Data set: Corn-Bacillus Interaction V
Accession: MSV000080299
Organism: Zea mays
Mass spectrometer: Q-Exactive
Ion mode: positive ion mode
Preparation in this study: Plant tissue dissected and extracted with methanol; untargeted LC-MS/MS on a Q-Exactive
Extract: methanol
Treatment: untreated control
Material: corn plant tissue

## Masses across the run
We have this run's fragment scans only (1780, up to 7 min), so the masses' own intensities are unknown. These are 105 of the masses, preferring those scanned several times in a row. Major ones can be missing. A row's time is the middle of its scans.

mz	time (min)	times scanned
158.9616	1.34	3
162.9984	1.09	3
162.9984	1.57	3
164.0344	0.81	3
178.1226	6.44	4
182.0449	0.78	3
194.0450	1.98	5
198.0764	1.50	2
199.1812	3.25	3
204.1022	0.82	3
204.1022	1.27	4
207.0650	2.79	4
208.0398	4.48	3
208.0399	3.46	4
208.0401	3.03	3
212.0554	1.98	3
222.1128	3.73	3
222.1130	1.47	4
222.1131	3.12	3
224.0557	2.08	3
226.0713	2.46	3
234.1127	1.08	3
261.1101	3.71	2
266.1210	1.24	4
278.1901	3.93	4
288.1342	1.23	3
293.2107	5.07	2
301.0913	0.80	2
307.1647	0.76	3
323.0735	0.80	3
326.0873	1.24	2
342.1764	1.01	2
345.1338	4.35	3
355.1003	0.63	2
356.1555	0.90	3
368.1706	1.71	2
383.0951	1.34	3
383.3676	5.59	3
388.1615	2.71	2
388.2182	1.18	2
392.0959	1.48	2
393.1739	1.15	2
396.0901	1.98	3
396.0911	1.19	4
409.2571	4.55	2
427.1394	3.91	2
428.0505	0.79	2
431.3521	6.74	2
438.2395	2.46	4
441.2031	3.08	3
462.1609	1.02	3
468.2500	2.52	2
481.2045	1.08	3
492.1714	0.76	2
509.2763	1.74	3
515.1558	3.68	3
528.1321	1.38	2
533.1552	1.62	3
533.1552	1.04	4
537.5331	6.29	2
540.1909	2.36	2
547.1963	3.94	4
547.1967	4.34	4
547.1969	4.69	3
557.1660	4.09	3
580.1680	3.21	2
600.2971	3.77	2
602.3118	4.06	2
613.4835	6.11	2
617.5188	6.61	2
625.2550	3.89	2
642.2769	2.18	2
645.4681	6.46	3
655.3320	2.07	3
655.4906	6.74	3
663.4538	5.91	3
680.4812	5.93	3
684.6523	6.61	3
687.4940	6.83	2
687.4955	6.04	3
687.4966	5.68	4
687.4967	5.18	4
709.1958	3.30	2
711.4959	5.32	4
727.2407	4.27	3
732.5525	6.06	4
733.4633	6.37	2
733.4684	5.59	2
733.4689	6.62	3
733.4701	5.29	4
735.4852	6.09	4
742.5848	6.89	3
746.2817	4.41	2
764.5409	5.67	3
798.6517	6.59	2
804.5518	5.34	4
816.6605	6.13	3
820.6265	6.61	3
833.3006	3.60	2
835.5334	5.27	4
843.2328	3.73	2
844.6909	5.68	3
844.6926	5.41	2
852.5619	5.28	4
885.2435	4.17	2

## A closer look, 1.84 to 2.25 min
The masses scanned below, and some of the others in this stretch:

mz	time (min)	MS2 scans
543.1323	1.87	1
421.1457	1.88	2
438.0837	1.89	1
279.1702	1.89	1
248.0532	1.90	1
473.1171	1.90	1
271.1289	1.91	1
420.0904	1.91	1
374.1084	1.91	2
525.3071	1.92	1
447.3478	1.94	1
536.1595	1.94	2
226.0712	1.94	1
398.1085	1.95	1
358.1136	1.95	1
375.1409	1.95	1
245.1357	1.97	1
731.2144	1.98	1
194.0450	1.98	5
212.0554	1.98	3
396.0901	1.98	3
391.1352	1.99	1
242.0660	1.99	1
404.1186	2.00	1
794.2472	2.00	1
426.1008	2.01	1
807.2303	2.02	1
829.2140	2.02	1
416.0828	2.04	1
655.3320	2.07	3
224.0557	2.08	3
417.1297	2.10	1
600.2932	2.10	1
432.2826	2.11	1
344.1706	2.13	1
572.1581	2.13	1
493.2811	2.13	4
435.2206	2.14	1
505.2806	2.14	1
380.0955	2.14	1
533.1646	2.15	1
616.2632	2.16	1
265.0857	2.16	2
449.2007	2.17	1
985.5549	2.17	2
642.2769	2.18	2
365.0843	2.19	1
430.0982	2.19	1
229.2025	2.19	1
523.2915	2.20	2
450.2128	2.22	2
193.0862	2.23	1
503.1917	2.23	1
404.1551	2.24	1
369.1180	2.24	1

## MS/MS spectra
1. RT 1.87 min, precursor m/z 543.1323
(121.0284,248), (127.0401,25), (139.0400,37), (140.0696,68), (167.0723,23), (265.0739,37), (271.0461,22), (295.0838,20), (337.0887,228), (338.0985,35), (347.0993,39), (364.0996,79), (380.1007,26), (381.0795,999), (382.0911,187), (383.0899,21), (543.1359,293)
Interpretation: Best ion formula, uncertain: C21H28NaO15+.
Peak formulas, by exact mass: 121.0284 C7H5O2+; 337.0887 C14H18NaO8+; 381.0795 C15H18NaO10+; 382.0911 C17H18O10+•; 543.1359 C21H28NaO15+ precursor

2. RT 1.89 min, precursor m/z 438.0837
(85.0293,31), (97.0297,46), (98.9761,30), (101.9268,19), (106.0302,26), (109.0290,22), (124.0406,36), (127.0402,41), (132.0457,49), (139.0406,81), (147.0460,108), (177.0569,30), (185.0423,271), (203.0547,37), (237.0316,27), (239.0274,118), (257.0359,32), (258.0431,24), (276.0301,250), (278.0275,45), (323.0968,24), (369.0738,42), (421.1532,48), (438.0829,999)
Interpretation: Neutral losses: C6H10O5 to 276.0301. Fragments with one fitting formula: 109.0290 C6H5O2+.

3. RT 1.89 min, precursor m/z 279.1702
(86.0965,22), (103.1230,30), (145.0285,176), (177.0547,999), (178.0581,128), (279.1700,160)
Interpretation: [M+H]+ of C15H22N2O3, probably Feruloylcadaverine, COc1cc(C=CC(=O)NCCCCCN)ccc1O. Likely class: Cinnamic acids and derivatives.
Peak formulas, by exact mass: 145.0285 C9H5O2+; 177.0547 C10H9O3+ feruloyl acylium; 279.1700 C15H23N2O3+ precursor
Chance of each structure for C15H22N2O3 [M+H]+: Feruloylcadaverine, COc1cc(C=CC(=O)NCCCCCN)ccc1O 72%; none of these 28%

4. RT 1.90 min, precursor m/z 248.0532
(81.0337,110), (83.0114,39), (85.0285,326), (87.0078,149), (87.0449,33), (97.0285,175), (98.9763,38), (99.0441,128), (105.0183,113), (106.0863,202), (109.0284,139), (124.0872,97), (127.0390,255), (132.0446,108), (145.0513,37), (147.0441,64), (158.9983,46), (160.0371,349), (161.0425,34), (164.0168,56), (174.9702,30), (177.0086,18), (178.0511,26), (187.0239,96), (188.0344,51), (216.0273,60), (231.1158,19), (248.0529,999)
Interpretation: C10H11NNaO5+; most likely C10H11NO5 as [M+Na]+. No structure assigned. This ion alone may not settle the call.
Peak formulas, by exact mass: 81.0337 C5H5O+; 83.0114 C2H4NaO2+; 85.0285 C4H5O2+; 87.0078 C3H3O3+; 87.0449 C4H7O2+; 97.0285 C5H5O2+; 99.0441 C5H7O2+; 105.0183 C3H5O4+; 109.0284 C6H5O2+; 127.0390 C6H7O3+; 132.0446 C8H6NO+; 147.0441 C9H7O2+; 160.0371 C7H7NNaO2+ loss of C3H4O3; 187.0239 C8H6NNaO3+•; 188.0344 C10H6NO3+; 216.0273 C9H7NNaO4+ loss of CH4O; 248.0529 C10H11NNaO5+ precursor

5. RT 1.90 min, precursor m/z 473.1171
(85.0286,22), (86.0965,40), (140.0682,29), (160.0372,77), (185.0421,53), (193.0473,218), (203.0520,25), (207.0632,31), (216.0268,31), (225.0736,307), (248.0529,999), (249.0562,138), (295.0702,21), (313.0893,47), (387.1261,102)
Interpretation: Elutes with scan 4, and together they fit one molecule, C10H11NO5, as [M+Na]+ there and [2M+Na]+ here. That would make the ion C20H22N2NaO10+.
Peak formulas, by exact mass: 160.0372 C7H7NNaO2+; 185.0421 C6H10NaO5+; 193.0473 C8H10NaO4+; 225.0736 C9H14NaO5+; 248.0529 C10H11NNaO5+

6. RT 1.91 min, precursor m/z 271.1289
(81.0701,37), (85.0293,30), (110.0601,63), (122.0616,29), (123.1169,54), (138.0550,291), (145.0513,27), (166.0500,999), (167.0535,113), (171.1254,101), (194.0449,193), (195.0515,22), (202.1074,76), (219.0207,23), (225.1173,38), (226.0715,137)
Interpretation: Best ion formula, uncertain: C12H19N2O5+.
Peak formulas, by exact mass: 110.0601 C6H8NO+; 123.1169 C9H15+; 138.0550 C7H8NO2+; 166.0500 C8H8NO3+; 194.0449 C9H8NO4+; 202.1074 C9H16NO4+ loss of C3H3NO; 226.0715 C10H12NO5+ loss of C2H7N
Chance of each structure for C12H15NO5 [M+NH4]+: CCOC1Oc2cc(OC)ccc2N(OC)C1=O (in silico) 11%; none of these 89%

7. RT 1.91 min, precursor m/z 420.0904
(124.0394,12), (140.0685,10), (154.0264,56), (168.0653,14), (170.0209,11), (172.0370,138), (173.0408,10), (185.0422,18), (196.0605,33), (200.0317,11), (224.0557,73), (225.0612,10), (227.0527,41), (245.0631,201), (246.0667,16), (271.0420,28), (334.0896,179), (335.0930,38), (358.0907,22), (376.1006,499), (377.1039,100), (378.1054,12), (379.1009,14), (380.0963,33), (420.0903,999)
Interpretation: C17H19NNaO10+; most likely C17H19NO10 as [M+Na]+. No structure assigned.
Peak formulas, by exact mass: 154.0264 C8H5NNaO+; 172.0370 C8H7NNaO2+; 196.0605 C9H10NO4+; 224.0557 C10H10NO5+; 227.0527 C8H12NaO6+; 245.0631 C8H14NaO7+; 271.0420 C9H12NaO8+; 334.0896 C14H17NNaO7+ loss of C3H2O3; 358.0907 C16H17NNaO7+ loss of CH2O3; 376.1006 C16H19NNaO8+ loss of CO2; 420.0903 C17H19NNaO10+ precursor
Chance of each structure for C17H19NO10 [M+Na]+: O=C(O)CC(=O)OCC1OC(OC2C(O)=Nc3ccccc32)C(O)C(O)C1O (in silico) 11%; O=C(O)CC(=O)OCC1OC(Oc2cc3cc[nH]c3cc2O)C(O)C(O)C1O 11%; none of these 78%

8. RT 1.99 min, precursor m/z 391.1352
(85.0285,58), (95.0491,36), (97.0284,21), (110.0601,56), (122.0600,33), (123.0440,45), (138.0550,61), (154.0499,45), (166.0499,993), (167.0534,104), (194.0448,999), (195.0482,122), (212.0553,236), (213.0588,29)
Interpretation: DIMBOA + O-Hex, COc1ccc2c(c1)OC(OC1OC(CO)C(O)C(O)C1O)C(=O)N2O or a close isomer (C15H19NO10, [M+NH4]+). Likely class: Organooxygen compounds.
Peak formulas, by exact mass: 85.0285 C4H5O2+; 110.0601 C6H8NO+; 123.0440 C7H7O2+; 138.0550 C7H8NO2+; 154.0499 C7H8NO3+; 166.0499 C8H8NO3+; 194.0448 C9H8NO4+; 212.0553 C9H10NO5+

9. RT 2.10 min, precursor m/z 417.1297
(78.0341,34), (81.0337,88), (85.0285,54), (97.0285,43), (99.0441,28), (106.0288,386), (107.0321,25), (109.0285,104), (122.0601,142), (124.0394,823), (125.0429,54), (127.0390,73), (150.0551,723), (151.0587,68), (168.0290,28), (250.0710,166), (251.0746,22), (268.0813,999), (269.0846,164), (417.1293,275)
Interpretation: Candidate ion formulas, none certain: C20H21N2O8+, score 0.77. The first would be C20H20N2O8 as [M+H]+. Assuming C20H21N2O8+: assigned ions: 268.0813 C12H14NO6+, 250.0710 C12H12NO5+, 150.0551 C8H8NO2+, 127.0390 C6H7O3+, 124.0394 C6H6NO2+, 122.0601 C7H8NO+, 109.0285 C6H5O2+, 106.0288 C6H4NO+, 97.0285 C5H5O2+, 85.0285 C4H5O2+, 81.0337 C5H5O+.

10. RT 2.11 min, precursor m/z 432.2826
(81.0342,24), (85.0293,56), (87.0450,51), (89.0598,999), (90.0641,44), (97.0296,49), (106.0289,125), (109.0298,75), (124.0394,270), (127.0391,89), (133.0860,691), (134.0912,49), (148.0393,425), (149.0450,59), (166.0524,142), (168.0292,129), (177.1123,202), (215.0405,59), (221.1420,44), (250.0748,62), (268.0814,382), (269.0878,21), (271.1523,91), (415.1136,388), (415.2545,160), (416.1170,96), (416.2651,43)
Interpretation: Fragments with one fitting formula: 133.0860 C6H13O3+, 127.0391 C6H7O3+, 124.0394 C6H6NO2+, 89.0598 C4H9O2+. Often a marker: 133.0860 (polyethylene glycol unit), 89.0598 (polyethylene glycol unit); isomers are possible.

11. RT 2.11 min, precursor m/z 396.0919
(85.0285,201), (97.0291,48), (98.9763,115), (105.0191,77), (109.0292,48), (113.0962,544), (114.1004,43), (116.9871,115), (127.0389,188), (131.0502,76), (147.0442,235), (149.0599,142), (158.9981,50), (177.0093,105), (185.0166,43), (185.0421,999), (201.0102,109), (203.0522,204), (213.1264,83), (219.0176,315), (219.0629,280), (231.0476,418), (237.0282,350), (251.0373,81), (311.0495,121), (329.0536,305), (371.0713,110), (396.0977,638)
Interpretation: Elutes with scan 8, and the two masses fit one molecule, C15H19NO10, as [M+NH4]+ there and [M+Na]+ here. Tentatively DIMBOA + O-Hex, COc1ccc2c(c1)OC(OC1OC(CO)C(O)C(O)C1O)C(=O)N2O or a related isomer (C15H19NO10, [M+Na]+). This scan alone may not settle the call.
Peak formulas, by exact mass: 85.0285 C4H5O2+; 97.0291 C5H5O2+; 105.0191 C3H5O4+; 109.0292 C6H5O2+; 113.0962 C7H13O+; 127.0389 C6H7O3+; 131.0502 C9H7O+; 147.0442 C9H7O2+; 149.0599 C9H9O2+; 185.0421 C6H10NaO5+; 203.0522 C6H12NaO6+; 219.0629 C10H12NaO4+; 231.0476 C7H12NaO7+; 251.0373 C6H12NaO9+

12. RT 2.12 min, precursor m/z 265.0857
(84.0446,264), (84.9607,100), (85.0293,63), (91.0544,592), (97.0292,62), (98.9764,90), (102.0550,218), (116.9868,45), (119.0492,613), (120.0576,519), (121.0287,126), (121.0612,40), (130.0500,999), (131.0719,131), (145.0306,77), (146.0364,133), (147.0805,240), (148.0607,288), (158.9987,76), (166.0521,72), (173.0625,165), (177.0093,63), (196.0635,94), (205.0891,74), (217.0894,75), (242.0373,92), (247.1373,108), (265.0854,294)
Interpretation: Ion formula C17H13O3+; adduct and structure open. This scan alone may not settle the call.

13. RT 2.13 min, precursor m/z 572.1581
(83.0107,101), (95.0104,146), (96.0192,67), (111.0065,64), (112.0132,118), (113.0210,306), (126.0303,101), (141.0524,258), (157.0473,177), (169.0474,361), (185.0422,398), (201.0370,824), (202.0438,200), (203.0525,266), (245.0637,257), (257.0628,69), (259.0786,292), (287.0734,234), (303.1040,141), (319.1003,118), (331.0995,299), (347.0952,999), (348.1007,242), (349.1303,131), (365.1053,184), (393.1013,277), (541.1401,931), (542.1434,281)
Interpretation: Best ion formula, uncertain: C22H31NNaO15+.
Peak formulas, by exact mass: 83.0107 C2H4NaO2+; 95.0104 C3H4NaO2+; 113.0210 C3H6NaO3+; 126.0303 C6H6O3+•; 141.0524 C5H10NaO3+; 157.0473 C5H10NaO4+; 169.0474 C6H10NaO4+; 185.0422 C6H10NaO5+; 201.0370 C6H10NaO6+; 203.0525 C6H12NaO6+; 245.0637 C8H14NaO7+; 257.0628 C9H14NaO7+; 259.0786 C9H16NaO7+; 287.0734 C10H16NaO8+; 303.1040 C11H20NaO8+; 319.1003 C11H20NaO9+; 331.0995 C12H20NaO9+; 347.0952 C12H20NaO10+; 349.1303 C21H19NO4+•; 365.1053 C12H22NaO11+; 541.1401 C21H28NNaO14+•

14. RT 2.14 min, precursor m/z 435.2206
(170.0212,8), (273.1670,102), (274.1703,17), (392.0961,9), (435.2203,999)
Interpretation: C18H36NaO10+; most likely C18H36O10 as [M+Na]+. No structure assigned. This scan alone may not settle the call.
Peak formulas, by exact mass: 273.1670 C12H26NaO5+; 435.2203 C18H36NaO10+ precursor

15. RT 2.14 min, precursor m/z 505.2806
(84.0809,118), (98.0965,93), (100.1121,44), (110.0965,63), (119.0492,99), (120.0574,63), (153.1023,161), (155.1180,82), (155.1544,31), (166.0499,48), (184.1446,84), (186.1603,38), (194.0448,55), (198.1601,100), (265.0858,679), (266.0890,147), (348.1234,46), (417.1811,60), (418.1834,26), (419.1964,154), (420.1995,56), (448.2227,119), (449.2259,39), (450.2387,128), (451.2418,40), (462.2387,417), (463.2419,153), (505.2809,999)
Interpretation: Best ion formula, uncertain: C29H37N4O4+.
Peak formulas, by exact mass: 84.0809 C5H10N+; 98.0965 C6H12N+; 100.1121 C6H14N+; 110.0965 C7H12N+; 119.0492 C8H7O+; 153.1023 C8H13N2O+; 155.1180 C8H15N2O+; 155.1544 C9H19N2+; 166.0499 C8H8NO3+; 184.1446 C9H18N3O+; 186.1603 C9H20N3O+; 194.0448 C9H8NO4+; 198.1601 C10H20N3O+; 265.0858 C17H13O3+; 348.1234 C21H18NO4+; 417.1811 C25H25N2O4+ loss of C4H12N2; 419.1964 C25H27N2O4+ loss of C4H10N2; 448.2227 C26H30N3O4+ loss of C3H7N; 450.2387 C26H32N3O4+ loss of C3H5N; 462.2387 C27H32N3O4+ loss of C2H5N; 505.2809 C29H37N4O4+ precursor

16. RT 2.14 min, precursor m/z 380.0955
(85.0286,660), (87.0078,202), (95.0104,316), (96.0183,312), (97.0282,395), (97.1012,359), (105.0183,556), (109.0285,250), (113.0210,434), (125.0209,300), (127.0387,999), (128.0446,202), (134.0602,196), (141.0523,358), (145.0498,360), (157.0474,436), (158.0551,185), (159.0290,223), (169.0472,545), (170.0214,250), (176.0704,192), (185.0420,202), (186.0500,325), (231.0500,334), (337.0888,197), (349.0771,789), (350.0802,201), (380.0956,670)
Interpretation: C15H19NNaO9+; most likely C15H19NO9 as [M+Na]+. No structure assigned.
Peak formulas, by exact mass: 85.0286 C4H5O2+; 87.0078 C3H3O3+; 95.0104 C3H4NaO2+; 97.0282 C5H5O2+; 97.1012 C7H13+; 105.0183 C3H5O4+; 109.0285 C6H5O2+; 113.0210 C3H6NaO3+; 125.0209 C4H6NaO3+; 127.0387 C6H7O3+; 134.0602 C8H8NO+; 141.0523 C5H10NaO3+; 145.0498 C6H9O4+; 157.0474 C5H10NaO4+; 159.0290 C6H7O5+; 169.0472 C6H10NaO4+; 170.0214 C8H5NNaO2+; 176.0704 C10H10NO2+; 185.0420 C6H10NaO5+; 231.0500 C9H11O7+; 337.0888 C14H18NaO8+ loss of HNCO; 349.0771 C14H16NNaO8+•; 380.0956 C15H19NNaO9+ precursor
Chance of each structure for C15H19NO9 [M+Na]+: CON1C(=O)C(OC2OC(CO)C(O)C(O)C2O)Oc2ccccc21 44%; COc1ccc2c(c1)OC(C1(O)COC(CO)C(O)C1O)C(=O)N2O 3%; none of these 53%

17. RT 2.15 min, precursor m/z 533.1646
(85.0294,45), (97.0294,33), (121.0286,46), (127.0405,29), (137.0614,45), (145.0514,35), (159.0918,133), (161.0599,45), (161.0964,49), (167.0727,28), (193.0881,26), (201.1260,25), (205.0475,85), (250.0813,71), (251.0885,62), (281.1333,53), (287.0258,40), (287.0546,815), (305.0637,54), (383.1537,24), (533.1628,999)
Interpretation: C24H30NaO12+; most likely C24H30O12 as [M+Na]+. No structure assigned. This scan alone may not settle the call.
Peak formulas, by exact mass: 85.0294 C4H5O2+; 121.0286 C7H5O2+; 161.0599 C10H9O2+; 161.0964 C11H13O+; 205.0475 C9H10NaO4+; 251.0885 C11H16NaO5+; 281.1333 C22H17+; 287.0258 C7H11O12+; 287.0546 C15H11O6+; 305.0637 C13H14NaO7+; 533.1628 C24H30NaO12+ precursor

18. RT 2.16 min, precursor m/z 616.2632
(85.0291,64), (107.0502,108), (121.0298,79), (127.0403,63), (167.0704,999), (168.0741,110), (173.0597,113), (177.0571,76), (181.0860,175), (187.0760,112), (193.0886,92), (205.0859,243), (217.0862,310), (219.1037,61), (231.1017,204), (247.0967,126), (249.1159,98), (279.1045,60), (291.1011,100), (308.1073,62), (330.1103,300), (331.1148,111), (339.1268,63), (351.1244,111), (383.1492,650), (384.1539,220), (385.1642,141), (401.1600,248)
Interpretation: C28H42NO14+; most likely C28H38O14 as [M+NH4]+. No structure assigned. Likely class: Lignan glycosides.
Peak formulas, by exact mass: 85.0291 C4H5O2+; 107.0502 C7H7O+; 167.0704 C9H11O3+; 173.0597 C11H9O2+; 181.0860 C10H13O3+; 187.0760 C12H11O2+; 205.0859 C12H13O3+; 217.0862 C13H13O3+; 231.1017 C14H15O3+; 247.0967 C14H15O4+; 291.1011 C19H15O3+; 308.1073 C22H14NO+; 330.1103 C18H18O6+•

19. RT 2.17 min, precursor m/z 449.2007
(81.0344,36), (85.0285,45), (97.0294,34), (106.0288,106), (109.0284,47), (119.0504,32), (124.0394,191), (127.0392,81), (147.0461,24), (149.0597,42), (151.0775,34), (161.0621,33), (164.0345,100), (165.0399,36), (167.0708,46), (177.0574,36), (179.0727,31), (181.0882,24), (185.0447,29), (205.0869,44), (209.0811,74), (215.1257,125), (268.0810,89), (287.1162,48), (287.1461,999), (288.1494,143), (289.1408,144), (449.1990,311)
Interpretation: Fragments with one fitting formula: 127.0392 C6H7O3+, 124.0394 C6H6NO2+.

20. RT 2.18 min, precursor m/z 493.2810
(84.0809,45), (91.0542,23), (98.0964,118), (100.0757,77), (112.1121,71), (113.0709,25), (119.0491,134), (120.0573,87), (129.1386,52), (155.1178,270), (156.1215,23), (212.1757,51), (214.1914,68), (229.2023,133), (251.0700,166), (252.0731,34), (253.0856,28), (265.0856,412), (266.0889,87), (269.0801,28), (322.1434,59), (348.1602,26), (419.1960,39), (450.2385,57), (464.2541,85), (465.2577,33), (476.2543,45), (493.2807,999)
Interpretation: C28H37N4O4+; most likely C28H36N4O4 as [M+H]+. No structure assigned.
Peak formulas, by exact mass: 84.0809 C5H10N+; 91.0542 C7H7+; 98.0964 C6H12N+; 100.0757 C5H10NO+; 112.1121 C7H14N+; 113.0709 C5H9N2O+; 119.0491 C8H7O+; 120.0573 C8H8O+•; 129.1386 C7H17N2+; 155.1178 C8H15N2O+; 212.1757 C11H22N3O+; 214.1914 C11H24N3O+; 229.2023 C11H25N4O+; 251.0700 C16H11O3+; 253.0856 C16H13O3+; 265.0856 C17H13O3+; 269.0801 C16H13O4+; 322.1434 C20H20NO3+; 348.1602 C22H22NO3+; 419.1960 C25H27N2O4+ loss of C3H10N2; 450.2385 C26H32N3O4+ loss of C2H5N; 464.2541 C27H34N3O4+ loss of CH3N; 476.2543 C28H34N3O4+ loss of NH3; 493.2807 C28H37N4O4+ precursor
Chance of each structure for C28H36N4O4 [M+H]+: O=C1C2c3cc(ccc3OC2c2ccc(O)cc2)C2CC(O)=NCCCN1CCCCNCCCN2 27%; O=C1CC2NCCCNCCCCN(CCCN1)C(=O)C=Cc1ccc(O)c(c1)Oc1ccc2cc1 15%; O=C1CC2NCCCNCCCCN(CCCN1)C(=O)C1c3c(cccc32)OC1c1ccc(O)cc1 14%; none of these 44%

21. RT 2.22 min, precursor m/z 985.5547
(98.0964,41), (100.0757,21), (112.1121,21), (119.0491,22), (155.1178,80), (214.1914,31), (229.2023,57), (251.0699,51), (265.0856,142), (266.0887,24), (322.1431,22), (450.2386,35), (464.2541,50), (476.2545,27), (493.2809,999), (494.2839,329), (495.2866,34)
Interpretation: Best ion formula, uncertain: C56H73N8O8+.
Peak formulas, by exact mass: 98.0964 C6H12N+; 155.1178 C8H15N2O+; 229.2023 C11H25N4O+; 251.0699 C16H11O3+

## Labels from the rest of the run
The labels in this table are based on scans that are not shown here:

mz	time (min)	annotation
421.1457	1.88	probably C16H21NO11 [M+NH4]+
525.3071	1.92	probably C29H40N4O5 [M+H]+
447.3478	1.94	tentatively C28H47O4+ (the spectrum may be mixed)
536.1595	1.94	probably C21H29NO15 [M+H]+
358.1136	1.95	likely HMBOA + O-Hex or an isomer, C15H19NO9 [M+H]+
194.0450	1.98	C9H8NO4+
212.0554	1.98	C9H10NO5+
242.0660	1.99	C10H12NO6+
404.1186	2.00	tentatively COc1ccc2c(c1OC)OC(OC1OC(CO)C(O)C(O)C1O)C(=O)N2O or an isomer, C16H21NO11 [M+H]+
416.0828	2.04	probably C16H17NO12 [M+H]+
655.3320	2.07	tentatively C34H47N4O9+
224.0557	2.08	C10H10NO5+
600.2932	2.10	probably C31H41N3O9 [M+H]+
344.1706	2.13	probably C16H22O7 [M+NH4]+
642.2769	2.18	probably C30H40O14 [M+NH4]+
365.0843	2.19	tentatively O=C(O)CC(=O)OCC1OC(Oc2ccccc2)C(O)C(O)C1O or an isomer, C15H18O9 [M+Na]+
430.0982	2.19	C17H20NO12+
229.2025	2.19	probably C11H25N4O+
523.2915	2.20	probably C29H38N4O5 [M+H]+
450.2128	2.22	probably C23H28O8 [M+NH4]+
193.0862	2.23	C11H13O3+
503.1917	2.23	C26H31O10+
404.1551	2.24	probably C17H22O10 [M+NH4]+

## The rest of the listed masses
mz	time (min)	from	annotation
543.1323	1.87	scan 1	tentatively C21H28NaO15+
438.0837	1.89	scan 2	unlabelled
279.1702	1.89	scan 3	likely Feruloylcadaverine, C15H22N2O3 [M+H]+
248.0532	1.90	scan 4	probably C10H11NO5 [M+Na]+
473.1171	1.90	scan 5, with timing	probably [2M+Na]+ of the molecule that gives 248.0532 (C10H11NO5)
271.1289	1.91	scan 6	tentatively C12H19N2O5+
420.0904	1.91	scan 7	probably C17H19NO10 [M+Na]+
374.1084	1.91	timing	probably [M+H]+ of the molecule that gives 391.1352 (DIMBOA + O-Hex or an isomer)
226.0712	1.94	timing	probably [M+H]+ of the molecule that gives 248.0532 (C10H11NO5)
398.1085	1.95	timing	probably [M+H]+ of the molecule that gives 420.0904 (C17H19NO10)
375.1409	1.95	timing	probably [M+NH4]+ of the molecule that gives 358.1136 (likely HMBOA + O-Hex or an isomer)
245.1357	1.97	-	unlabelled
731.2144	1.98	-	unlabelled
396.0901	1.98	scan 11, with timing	probably [M+Na]+ of the molecule that gives 391.1352 (DIMBOA + O-Hex or an isomer)
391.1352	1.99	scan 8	DIMBOA + O-Hex or an isomer, C15H19NO10 [M+NH4]+
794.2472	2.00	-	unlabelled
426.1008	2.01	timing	probably [M+Na]+ of the molecule that gives 404.1186 (C16H21NO11)
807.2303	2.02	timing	probably [2M+H]+ of the molecule that gives 404.1186 (C16H21NO11)
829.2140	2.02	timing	probably [2M+Na]+ of the molecule that gives 404.1186 (C16H21NO11)
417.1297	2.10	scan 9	unlabelled
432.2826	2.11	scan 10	unlabelled
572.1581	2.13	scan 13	tentatively C22H31NNaO15+
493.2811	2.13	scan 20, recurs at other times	probably C28H36N4O4 [M+H]+ (perhaps background, or a peak's tail)
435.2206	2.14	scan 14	probably C18H36O10 [M+Na]+
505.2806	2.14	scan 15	tentatively C29H37N4O4+
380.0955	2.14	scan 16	probably C15H19NO9 [M+Na]+
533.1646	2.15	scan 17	probably C24H30O12 [M+Na]+
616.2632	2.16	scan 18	probably C28H38O14 [M+NH4]+
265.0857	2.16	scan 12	probably C17H13O3+
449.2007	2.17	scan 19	unlabelled
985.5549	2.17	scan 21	tentatively C56H73N8O8+
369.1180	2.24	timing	probably [M+H-H2O]+ of the molecule that gives 404.1551 (C17H22O10)

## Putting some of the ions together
- At 1.90 min, 3 masses probably come from one molecule, C10H11NO5: 248.0532 [M+Na]+, 226.0712 [M+H]+ and 473.1171 [2M+Na]+.
- At 1.91 min, 2 masses probably come from one molecule, C17H19NO10: 420.0904 [M+Na]+ and 398.1085 [M+H]+.
- At 1.95 min, 2 masses probably come from one molecule, likely HMBOA + O-Hex or an isomer (C15H19NO9): 358.1136 [M+H]+ and 375.1409 [M+NH4]+.
- At 1.99 min, 3 masses probably come from one molecule, DIMBOA + O-Hex or an isomer (C15H19NO10): 391.1352 [M+NH4]+, 374.1084 [M+H]+ and 396.0901 [M+Na]+.
- At 2.00 min, 4 masses probably come from one molecule, tentatively COc1ccc2c(c1OC)OC(OC1OC(CO)C(O)C(O)C1O)C(=O)N2O or an isomer (C16H21NO11): 404.1186 [M+H]+, 426.1008 [M+Na]+, 807.2303 [2M+H]+ and 829.2140 [2M+Na]+.
- At 2.24 min, 2 masses probably come from one molecule, C17H22O10: 404.1551 [M+NH4]+ and 369.1180 [M+H-H2O]+.